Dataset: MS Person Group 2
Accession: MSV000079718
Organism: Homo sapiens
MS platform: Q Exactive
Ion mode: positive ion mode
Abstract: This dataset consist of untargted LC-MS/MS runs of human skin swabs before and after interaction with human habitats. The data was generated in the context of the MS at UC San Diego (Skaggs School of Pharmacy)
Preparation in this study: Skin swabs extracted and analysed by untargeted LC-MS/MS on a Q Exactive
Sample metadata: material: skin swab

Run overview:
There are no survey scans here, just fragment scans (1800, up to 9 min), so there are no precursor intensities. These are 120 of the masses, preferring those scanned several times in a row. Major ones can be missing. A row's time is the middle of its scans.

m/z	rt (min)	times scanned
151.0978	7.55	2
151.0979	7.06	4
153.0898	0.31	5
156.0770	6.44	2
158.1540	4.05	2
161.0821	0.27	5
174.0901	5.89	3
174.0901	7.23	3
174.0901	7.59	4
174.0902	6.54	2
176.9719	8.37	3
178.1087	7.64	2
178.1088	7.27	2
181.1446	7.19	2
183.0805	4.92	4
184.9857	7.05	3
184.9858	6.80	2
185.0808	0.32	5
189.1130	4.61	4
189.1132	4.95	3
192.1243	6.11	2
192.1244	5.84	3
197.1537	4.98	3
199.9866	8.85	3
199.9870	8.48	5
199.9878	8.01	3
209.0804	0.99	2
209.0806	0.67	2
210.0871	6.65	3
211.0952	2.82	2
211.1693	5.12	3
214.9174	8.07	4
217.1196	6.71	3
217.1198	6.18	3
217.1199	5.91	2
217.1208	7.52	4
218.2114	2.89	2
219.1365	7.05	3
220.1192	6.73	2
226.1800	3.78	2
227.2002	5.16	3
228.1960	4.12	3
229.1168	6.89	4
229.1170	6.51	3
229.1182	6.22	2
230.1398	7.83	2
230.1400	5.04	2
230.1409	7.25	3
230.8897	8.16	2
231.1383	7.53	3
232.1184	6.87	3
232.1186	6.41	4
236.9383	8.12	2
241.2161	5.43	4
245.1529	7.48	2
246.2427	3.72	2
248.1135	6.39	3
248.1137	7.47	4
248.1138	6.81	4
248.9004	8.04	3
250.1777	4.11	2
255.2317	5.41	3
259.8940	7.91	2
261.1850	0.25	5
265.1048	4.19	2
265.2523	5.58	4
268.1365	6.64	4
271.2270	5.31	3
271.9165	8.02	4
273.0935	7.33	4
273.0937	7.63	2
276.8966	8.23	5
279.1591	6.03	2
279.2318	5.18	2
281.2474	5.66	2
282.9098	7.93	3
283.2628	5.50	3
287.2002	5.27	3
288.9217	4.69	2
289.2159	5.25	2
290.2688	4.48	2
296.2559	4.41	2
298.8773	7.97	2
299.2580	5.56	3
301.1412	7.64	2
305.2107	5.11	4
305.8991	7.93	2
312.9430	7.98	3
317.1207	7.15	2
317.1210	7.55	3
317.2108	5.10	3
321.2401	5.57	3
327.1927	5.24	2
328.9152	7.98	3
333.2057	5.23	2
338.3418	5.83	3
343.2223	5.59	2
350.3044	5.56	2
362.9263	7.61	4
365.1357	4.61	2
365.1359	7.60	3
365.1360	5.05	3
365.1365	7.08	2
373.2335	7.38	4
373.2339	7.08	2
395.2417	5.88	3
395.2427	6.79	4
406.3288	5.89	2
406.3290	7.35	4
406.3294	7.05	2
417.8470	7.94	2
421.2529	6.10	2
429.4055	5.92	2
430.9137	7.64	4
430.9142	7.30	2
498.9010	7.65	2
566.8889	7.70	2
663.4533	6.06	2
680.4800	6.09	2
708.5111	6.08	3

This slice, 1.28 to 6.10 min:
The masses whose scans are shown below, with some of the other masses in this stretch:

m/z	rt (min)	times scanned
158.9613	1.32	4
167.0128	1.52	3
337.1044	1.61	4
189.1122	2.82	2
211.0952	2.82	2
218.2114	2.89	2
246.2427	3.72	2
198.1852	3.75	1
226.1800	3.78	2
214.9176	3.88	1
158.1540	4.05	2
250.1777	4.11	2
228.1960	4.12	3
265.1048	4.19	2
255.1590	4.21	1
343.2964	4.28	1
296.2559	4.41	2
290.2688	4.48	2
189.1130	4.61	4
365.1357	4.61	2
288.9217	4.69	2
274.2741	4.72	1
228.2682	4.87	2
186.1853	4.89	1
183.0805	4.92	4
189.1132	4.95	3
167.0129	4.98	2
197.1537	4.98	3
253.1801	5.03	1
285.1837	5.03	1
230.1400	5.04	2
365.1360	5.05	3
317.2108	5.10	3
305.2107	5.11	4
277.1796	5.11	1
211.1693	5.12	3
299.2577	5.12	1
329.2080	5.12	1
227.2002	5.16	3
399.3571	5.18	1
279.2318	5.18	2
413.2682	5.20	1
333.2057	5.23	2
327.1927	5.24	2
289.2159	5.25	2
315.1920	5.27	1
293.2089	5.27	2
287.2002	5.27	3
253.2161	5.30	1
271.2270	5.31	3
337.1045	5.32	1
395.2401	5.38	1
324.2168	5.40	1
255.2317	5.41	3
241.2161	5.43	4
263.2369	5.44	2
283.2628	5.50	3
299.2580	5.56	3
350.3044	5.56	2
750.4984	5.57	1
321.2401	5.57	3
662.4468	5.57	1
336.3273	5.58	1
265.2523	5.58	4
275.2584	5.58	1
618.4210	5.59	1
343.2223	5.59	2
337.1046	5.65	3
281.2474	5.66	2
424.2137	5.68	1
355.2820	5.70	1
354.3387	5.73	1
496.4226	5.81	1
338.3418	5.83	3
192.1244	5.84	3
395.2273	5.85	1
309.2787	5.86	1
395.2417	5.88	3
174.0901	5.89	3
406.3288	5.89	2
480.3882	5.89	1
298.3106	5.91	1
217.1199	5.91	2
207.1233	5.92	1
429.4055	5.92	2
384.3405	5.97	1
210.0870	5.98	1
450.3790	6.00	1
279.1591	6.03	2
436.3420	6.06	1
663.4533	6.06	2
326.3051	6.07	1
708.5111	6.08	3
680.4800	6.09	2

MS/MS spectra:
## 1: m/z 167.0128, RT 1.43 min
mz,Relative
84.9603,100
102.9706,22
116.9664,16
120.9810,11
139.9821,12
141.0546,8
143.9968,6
Likely inorganic or metal-containing ion. Confidence 0.80.

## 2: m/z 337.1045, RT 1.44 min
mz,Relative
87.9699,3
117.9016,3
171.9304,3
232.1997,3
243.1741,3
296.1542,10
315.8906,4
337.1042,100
The ion is C18H18NaO5+. Another ion of the same compound would help confirm this.

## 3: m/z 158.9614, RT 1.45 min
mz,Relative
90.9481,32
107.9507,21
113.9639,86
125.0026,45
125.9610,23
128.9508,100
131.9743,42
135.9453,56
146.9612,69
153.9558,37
Likely salt cluster ion. Confidence 0.80.

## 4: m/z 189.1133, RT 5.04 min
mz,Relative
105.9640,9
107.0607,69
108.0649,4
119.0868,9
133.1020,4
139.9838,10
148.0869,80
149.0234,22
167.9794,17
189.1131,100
The ion is C10H13N4+. A better scan would help confirm this. Confidence 0.97.
Peak formulas, by exact mass:
107.0607 C6H7N2+ (loss of C4H6N2)
148.0869 C8H10N3+ (loss of C2H3N)
189.1131 C10H13N4+ (precursor)

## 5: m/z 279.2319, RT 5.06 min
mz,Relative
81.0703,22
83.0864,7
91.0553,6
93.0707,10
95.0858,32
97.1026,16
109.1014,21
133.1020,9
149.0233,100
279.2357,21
The ion is C18H31O2+.

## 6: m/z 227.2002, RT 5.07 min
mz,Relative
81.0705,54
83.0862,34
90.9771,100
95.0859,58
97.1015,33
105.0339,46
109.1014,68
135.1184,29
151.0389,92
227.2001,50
C14H27O2+; most likely C14H26O2 as [M+H]+. No structure assigned.

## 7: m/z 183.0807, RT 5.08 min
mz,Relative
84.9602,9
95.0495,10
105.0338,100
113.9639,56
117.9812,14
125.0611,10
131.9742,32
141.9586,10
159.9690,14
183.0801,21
[M+H]+ of C13H10O: Benzophenone, O=C(c1ccccc1)c1ccccc1.

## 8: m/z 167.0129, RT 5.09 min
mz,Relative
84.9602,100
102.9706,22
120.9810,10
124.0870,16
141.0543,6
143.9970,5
Probably not a sample metabolite as such: calcium adduct ion, CaC5H7N2O2+. Confidence 0.86.

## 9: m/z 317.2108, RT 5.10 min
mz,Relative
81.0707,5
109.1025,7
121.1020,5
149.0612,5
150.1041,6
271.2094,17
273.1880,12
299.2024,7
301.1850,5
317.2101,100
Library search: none. No confident formula. Small ions: 121.1020 C9H13+, 81.0707 C6H9+.

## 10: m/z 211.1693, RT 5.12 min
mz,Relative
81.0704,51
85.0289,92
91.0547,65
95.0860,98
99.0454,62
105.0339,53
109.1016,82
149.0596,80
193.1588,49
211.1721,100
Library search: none. No confident formula. Losses from the precursor: H2O to 193.1588. Small ions: 109.1016 C8H13+, 95.0860 C7H11+, 85.0289 C4H5O2+, 81.0704 C6H9+.

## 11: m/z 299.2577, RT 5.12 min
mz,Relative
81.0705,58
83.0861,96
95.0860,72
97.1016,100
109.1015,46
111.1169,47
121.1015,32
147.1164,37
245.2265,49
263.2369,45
C18H35O3+; most likely C18H34O3 as [M+H]+. No structure assigned. Confidence 0.80.
Peak formulas, by exact mass:
81.0705 C6H9+
83.0861 C6H11+
95.0860 C7H11+
97.1016 C7H13+
109.1015 C8H13+
111.1169 C8H15+
121.1015 C9H13+
147.1164 C11H15+
245.2265 C18H29+ (loss of 3 H2O)
263.2369 C18H31O+ (loss of 2 H2O)
Possible structures for C18H34O3 [M+H]+ (probability):
FA 18:1+1O, CCCCCCCCC1OC1CCCCCCCC(=O)O: 0.31
10-Oxooctadecanoic acid, CCCCCCCCC(=O)CCCCCCCCC(=O)O: 0.05
12-Oxooctadecanoic acid, CCCCCCC(=O)CCCCCCCCCCC(=O)O: 0.04
not listed: 0.60

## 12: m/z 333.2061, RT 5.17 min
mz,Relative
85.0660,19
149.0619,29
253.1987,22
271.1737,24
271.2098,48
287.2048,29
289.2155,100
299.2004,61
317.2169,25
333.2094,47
The ion is C20H29O4+. A better scan would help confirm this.

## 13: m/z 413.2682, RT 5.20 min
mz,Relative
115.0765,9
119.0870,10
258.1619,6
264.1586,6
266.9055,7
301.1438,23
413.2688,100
Best ion formula, uncertain: C26H37O4+. A better scan would help confirm this. Confidence 0.73.
Peak formulas, by exact mass:
115.0765 C6H11O2+
258.1619 C17H22O2+•
301.1438 C18H21O4+
413.2688 C26H37O4+ (precursor)

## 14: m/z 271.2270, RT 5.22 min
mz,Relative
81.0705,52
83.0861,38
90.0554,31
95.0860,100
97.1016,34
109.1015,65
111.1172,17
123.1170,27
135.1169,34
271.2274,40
C16H31O3+; most likely C16H30O3 as [M+H]+. No structure assigned. Confidence 0.89.
Peak formulas, by exact mass:
81.0705 C6H9+
83.0861 C6H11+
95.0860 C7H11+
97.1016 C7H13+
109.1015 C8H13+
111.1172 C8H15+
123.1170 C9H15+
135.1169 C10H15+
271.2274 C16H31O3+ (precursor)

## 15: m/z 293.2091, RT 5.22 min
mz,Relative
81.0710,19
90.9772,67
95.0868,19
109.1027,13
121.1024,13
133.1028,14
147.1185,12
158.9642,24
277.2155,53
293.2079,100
Comes out with scan 14, and together they fit one molecule, C16H30O3, as [M+H]+ there and [M+Na]+ here. From this scan alone: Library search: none. No confident formula.

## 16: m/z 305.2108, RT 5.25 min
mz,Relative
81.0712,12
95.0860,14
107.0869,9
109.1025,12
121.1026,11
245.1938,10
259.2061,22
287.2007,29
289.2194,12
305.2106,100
The ion is C19H29O3+.

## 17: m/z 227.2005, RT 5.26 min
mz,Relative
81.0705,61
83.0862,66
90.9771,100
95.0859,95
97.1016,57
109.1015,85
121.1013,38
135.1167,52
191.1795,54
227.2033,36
C14H27O2+; most likely C14H26O2 as [M+H]+. No structure assigned. Confidence 0.98.
Peak formulas, by exact mass:
81.0705 C6H9+
83.0862 C6H11+
95.0859 C7H11+
97.1016 C7H13+
109.1015 C8H13+
121.1013 C9H13+
191.1795 C14H23+ (loss of 2 H2O)
227.2033 C14H27O2+ (precursor)

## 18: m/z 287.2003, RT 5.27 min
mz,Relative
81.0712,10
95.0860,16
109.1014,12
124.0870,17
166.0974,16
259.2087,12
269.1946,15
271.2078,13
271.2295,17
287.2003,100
The ion is C19H27O2+. Possibly formed in the source.

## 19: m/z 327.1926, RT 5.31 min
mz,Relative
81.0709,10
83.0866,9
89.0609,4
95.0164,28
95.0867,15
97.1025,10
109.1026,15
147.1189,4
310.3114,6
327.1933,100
The ion is C19H28NaO3+. Another ion of the same compound would help confirm this.

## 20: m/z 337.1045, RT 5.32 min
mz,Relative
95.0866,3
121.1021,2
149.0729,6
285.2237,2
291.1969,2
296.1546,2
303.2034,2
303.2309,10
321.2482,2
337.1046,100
Best ion formula, uncertain: C18H18NaO5+. A better scan would help confirm this.

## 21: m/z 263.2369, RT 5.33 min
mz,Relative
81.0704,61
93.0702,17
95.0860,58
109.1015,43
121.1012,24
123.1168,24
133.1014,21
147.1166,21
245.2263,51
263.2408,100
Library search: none. Formula candidates: C18H31O+ 0.97. Assuming C18H31O+: assigned ions: 245.2263 C18H29+, 147.1166 C11H15+, 133.1014 C10H13+, 123.1168 C9H15+, 121.1012 C9H13+, 109.1015 C8H13+, 95.0860 C7H11+, 93.0702 C7H9+, 81.0704 C6H9+. Losses from the precursor: H2O to 245.2263.

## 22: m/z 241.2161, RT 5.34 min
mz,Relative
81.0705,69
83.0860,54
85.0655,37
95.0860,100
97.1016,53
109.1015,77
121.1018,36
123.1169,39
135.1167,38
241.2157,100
C15H29O2+; most likely C15H28O2 as [M+H]+. No structure assigned. Confidence 0.87.
Peak formulas, by exact mass:
81.0705 C6H9+
83.0860 C6H11+
85.0655 C5H9O+
95.0860 C7H11+
97.1016 C7H13+
109.1015 C8H13+
121.1018 C9H13+
123.1169 C9H15+
241.2157 C15H29O2+ (precursor)

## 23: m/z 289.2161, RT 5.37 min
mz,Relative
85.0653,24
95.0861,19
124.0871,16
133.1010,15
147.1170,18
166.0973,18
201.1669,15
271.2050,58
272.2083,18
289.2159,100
The ion is C19H29O2+.

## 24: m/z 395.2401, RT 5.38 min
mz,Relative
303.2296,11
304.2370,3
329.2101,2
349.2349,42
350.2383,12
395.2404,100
Best ion formula, uncertain: C20H36NaO6+. Confidence 0.67.
Peak formulas, by exact mass:
303.2296 C18H32NaO2+ (loss of C2H4O4)
349.2349 C19H34NaO4+ (loss of CH2O2)
395.2404 C20H36NaO6+ (precursor)

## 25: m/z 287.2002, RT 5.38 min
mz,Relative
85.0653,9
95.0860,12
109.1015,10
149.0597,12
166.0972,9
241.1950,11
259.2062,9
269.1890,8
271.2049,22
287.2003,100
Best ion formula, uncertain: C19H27O2+. Another ion of the same compound would help confirm this. Confidence 0.86.
Peak formulas, by exact mass:
85.0653 C5H9O+
95.0860 C7H11+
109.1015 C8H13+
149.0597 C9H9O2+
241.1950 C18H25+ (loss of CH2O2)
259.2062 C18H27O+ (loss of CO)
287.2003 C19H27O2+ (precursor)

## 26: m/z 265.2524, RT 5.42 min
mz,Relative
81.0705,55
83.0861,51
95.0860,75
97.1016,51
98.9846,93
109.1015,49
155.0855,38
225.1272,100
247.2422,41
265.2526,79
The ion is C18H33O+. Confidence 1.00.
Peak formulas, by exact mass:
81.0705 C6H9+
83.0861 C6H11+
95.0860 C7H11+
97.1016 C7H13+
109.1015 C8H13+
247.2422 C18H31+ (loss of H2O)
265.2526 C18H33O+ (precursor)

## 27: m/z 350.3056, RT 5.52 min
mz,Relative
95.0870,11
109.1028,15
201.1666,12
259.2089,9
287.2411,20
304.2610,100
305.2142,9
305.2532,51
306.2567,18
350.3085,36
C22H40NO2+; most likely C22H36O2 as [M+NH4]+. No structure assigned.

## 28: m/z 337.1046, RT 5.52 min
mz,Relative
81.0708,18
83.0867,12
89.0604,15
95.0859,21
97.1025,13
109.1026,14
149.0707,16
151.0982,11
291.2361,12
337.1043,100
Best ion formula, uncertain: C18H18NaO5+.

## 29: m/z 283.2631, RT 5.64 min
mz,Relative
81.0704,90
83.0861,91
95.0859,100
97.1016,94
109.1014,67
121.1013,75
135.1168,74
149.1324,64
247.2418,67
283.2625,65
Tentative: FA 18:1 (C18H34O2, [M+H]+).
Peak formulas, by exact mass:
95.0859 C7H11+
97.1016 C7H13+
109.1014 C8H13+
121.1013 C9H13+
135.1168 C10H15+
149.1324 C11H17+
247.2418 C18H31+ (loss of 2 H2O)
283.2625 C18H35O2+ (precursor)

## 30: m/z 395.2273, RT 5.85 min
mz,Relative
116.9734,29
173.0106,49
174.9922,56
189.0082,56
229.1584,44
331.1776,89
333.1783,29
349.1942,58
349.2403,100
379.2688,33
Probably not a sample metabolite as such: calcium adduct ion, CaC16H39N2O4S+. Confidence 0.64.

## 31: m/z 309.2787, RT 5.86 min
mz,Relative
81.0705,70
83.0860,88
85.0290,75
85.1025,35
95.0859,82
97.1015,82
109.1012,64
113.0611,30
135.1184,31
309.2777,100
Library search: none. Formula candidates: C20H37O2+ 0.89. The first would be C20H36O2 as [M+H]+. Assuming C20H37O2+: fragment formulas: 109.1012 C8H13+, 97.1015 C7H13+, 95.0859 C7H11+, 85.0290 C4H5O2+, 83.0860 C6H11+, 81.0705 C6H9+.

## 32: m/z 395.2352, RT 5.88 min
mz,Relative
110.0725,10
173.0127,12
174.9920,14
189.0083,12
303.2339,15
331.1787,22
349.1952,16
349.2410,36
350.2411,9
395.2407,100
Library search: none. No confident formula. Losses from the precursor: C2H6O to 349.1952.

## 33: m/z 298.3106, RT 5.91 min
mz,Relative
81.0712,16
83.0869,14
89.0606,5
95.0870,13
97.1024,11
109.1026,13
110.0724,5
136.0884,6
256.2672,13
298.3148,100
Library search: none. No confident formula. Small ions: 89.0606 C4H9O2+. Commonly read as 89.0606 (polyethylene glycol unit), though other structures fit.

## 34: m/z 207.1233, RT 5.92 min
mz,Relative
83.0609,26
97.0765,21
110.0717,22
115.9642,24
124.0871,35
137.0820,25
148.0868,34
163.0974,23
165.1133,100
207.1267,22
Best ion formula, uncertain: C10H15N4O+. This spectrum alone may not be enough to confirm it. Confidence 0.67.
Peak formulas, by exact mass:
83.0609 C4H7N2+
97.0765 C5H9N2+
110.0717 C5H8N3+ (loss of C5H7NO)
124.0871 C6H10N3+ (loss of C4H5NO)
137.0820 C6H9N4+ (loss of C4H6O)
148.0868 C8H10N3+ (loss of C2H5NO)
163.0974 C8H11N4+ (loss of C2H4O)
165.1133 C8H13N4+ (loss of C2H2O)
207.1267 C10H15N4O+ (precursor)

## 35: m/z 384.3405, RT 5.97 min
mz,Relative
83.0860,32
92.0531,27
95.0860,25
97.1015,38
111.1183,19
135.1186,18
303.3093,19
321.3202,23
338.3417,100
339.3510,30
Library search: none. No confident formula. Small ions: 97.1015 C7H13+, 95.0860 C7H11+, 83.0860 C6H11+.

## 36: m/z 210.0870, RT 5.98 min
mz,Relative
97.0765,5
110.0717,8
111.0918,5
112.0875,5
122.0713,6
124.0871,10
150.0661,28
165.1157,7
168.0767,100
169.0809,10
Best ion formula, uncertain: C9H12N3O3+. Confidence 0.85.
Peak formulas, by exact mass:
97.0765 C5H9N2+
110.0717 C5H8N3+
111.0918 C6H11N2+ (loss of C3HNO3)
112.0875 C5H10N3+ (loss of C4H2O3)
122.0713 C6H8N3+ (loss of C3H4O3)
124.0871 C6H10N3+ (loss of C3H2O3)
150.0661 C7H8N3O+ (loss of C2H4O2)
168.0767 C7H10N3O2+ (loss of C2H2O)

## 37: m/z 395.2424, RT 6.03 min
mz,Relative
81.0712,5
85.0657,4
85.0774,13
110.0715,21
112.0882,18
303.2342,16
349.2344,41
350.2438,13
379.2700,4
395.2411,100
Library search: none. No confident formula. Small ions: 110.0715 C5H8N3+, 85.0657 C5H9O+. Commonly read as 110.0715 (histidine immonium), though other structures fit.

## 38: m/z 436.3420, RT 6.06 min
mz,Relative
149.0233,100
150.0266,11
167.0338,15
C26H46NO4+; most likely C26H42O4 as [M+NH4]+. No structure assigned. Confidence 0.84. Likely class: Benzene and substituted derivatives.
Peak formulas, by exact mass:
149.0233 C8H5O3+
167.0338 C8H7O4+
Possible structures for C26H42O4 [M+NH4]+ (probability):
Dinonyl phthalate, CCCCCCCCCOC(=O)c1ccccc1C(=O)OCCCCCCCCC: 0.10
dinonan-2-yl benzene-1,3-dicarboxylate, CCCCCCCC(C)OC(=O)c1cccc(C(=O)OC(C)CCCCCCC)c1: 0.03
Di(2,6-dimethyl-4-heptyl) phthalate, CC(C)CC(CC(C)C)OC(=O)c1ccccc1C(=O)OC(CC(C)C)CC(C)C: 0.03
not listed: 0.84

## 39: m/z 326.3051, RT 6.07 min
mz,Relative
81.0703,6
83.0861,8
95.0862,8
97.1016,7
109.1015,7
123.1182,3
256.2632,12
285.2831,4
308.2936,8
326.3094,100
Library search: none. No confident formula. Small ions: 109.1015 C8H13+, 97.1016 C7H13+, 95.0862 C7H11+, 83.0861 C6H11+, 81.0703 C6H9+.

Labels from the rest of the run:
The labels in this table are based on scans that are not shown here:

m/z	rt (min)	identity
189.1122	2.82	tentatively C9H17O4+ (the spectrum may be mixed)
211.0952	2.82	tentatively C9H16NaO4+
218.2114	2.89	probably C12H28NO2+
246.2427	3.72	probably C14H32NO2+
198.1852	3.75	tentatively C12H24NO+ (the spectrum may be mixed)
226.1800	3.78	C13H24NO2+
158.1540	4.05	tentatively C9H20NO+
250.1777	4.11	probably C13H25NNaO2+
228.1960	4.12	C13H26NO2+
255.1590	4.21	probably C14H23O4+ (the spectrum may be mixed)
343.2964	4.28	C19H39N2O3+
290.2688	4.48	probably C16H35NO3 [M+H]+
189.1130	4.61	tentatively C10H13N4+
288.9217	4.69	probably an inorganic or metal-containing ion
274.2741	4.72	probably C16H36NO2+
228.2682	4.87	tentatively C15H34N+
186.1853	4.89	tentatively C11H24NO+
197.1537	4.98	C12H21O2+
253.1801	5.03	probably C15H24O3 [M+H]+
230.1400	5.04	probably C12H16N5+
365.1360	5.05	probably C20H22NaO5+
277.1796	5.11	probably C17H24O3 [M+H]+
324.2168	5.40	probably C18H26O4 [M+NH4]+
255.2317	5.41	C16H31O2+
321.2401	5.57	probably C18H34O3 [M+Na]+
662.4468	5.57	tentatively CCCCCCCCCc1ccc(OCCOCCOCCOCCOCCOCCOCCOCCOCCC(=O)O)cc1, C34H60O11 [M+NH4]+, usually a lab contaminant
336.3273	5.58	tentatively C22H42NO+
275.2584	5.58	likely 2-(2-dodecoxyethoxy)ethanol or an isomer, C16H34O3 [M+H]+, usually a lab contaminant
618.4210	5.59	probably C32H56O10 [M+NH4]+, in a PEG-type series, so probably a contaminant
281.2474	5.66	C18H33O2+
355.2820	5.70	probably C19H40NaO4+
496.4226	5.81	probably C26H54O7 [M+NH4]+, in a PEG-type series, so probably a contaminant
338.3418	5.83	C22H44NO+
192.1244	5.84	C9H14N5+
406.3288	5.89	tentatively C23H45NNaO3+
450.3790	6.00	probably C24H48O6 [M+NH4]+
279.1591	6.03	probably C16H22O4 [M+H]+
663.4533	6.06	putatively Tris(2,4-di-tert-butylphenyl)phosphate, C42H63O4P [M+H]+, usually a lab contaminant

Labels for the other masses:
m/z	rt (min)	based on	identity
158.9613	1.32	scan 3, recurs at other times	probably a salt cluster ion (perhaps background, or a peak's tail)
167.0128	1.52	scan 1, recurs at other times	probably an inorganic or metal-containing ion (perhaps background, or a peak's tail)
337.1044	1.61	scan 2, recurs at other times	probably C18H18NaO5+ (perhaps background, or a peak's tail)
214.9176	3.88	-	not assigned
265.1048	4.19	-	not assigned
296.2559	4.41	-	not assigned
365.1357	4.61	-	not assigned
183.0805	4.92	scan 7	likely Benzophenone, C13H10O [M+H]+, usually a lab contaminant
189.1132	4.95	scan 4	probably C10H13N4+
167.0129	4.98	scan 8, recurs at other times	probably a calcium adduct ion (perhaps background, or a peak's tail)
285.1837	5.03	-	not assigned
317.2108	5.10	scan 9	not assigned
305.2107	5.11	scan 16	probably C19H29O3+
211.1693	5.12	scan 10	not assigned
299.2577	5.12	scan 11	probably C18H34O3 [M+H]+
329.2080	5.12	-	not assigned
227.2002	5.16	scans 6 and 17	probably C14H26O2 [M+H]+
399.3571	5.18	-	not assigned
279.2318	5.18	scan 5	probably C18H31O2+
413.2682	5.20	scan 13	tentatively C26H37O4+
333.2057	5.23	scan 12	probably C20H29O4+
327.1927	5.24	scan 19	probably C19H28NaO3+
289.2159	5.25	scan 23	probably C19H29O2+
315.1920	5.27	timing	probably [M+2Na-H]+ of the molecule that gives 271.2270 (C16H30O3)
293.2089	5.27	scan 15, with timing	probably [M+Na]+ of the molecule that gives 271.2270 (C16H30O3)
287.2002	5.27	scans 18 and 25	probably C19H27O2+
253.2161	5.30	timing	probably [M+H-H2O]+ of the molecule that gives 271.2270 (C16H30O3)
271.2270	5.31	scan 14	probably C16H30O3 [M+H]+
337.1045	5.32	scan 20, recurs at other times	tentatively C18H18NaO5+ (perhaps background, or a peak's tail)
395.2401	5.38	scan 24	tentatively C20H36NaO6+
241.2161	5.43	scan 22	probably C15H28O2 [M+H]+
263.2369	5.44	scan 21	not assigned
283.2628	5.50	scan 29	tentatively FA 18:1 or an isomer, C18H34O2 [M+H]+
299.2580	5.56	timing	probably [M+H]+ of the molecule that gives 321.2401 (C18H34O3)
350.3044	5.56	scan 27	probably C22H36O2 [M+NH4]+
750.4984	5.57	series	probably an ethoxylated polymer, one of a series with steps of C2H4O
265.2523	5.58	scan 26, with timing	probably [M+H-H2O]+ of the molecule that gives 283.2628 (tentatively FA 18:1 or an isomer)
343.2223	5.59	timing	probably [M+2Na-H]+ of the molecule that gives 321.2401 (C18H34O3)
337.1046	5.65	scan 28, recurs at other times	tentatively C18H18NaO5+ (perhaps background, or a peak's tail)
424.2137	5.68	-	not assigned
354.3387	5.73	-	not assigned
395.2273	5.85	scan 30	probably a calcium adduct ion
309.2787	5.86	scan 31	not assigned
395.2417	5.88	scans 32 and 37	not assigned
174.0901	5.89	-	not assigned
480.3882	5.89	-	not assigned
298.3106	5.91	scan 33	not assigned
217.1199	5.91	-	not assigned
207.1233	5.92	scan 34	tentatively C10H15N4O+
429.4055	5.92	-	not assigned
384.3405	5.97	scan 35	not assigned
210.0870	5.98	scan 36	tentatively C9H12N3O3+
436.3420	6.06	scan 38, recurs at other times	probably C26H42O4 [M+NH4]+ (perhaps background, or a peak's tail)
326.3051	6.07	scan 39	not assigned
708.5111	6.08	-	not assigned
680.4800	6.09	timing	probably [M+NH4]+ of the molecule that gives 663.4533 (putatively Tris(2,4-di-tert-butylphenyl)phosphate), usually a lab contaminant

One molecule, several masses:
- At 5.31 min, 4 masses probably come from one molecule, C16H30O3: 271.2270 [M+H]+, 293.2089 [M+Na]+, 253.2161 [M+H-H2O]+ and 315.1920 [M+2Na-H]+.
- At 5.50 min, 2 masses probably come from one molecule, tentatively FA 18:1 or an isomer (C18H34O2): 283.2628 [M+H]+ and 265.2523 [M+H-H2O]+.
- At 5.57 min, 3 masses probably come from one molecule, C18H34O3: 321.2401 [M+Na]+, 299.2580 [M+H]+ and 343.2223 [M+2Na-H]+.
- At 6.06 min, 2 masses probably come from one molecule, putatively Tris(2,4-di-tert-butylphenyl)phosphate (C42H63O4P), usually a lab contaminant: 663.4533 [M+H]+ and 680.4800 [M+NH4]+.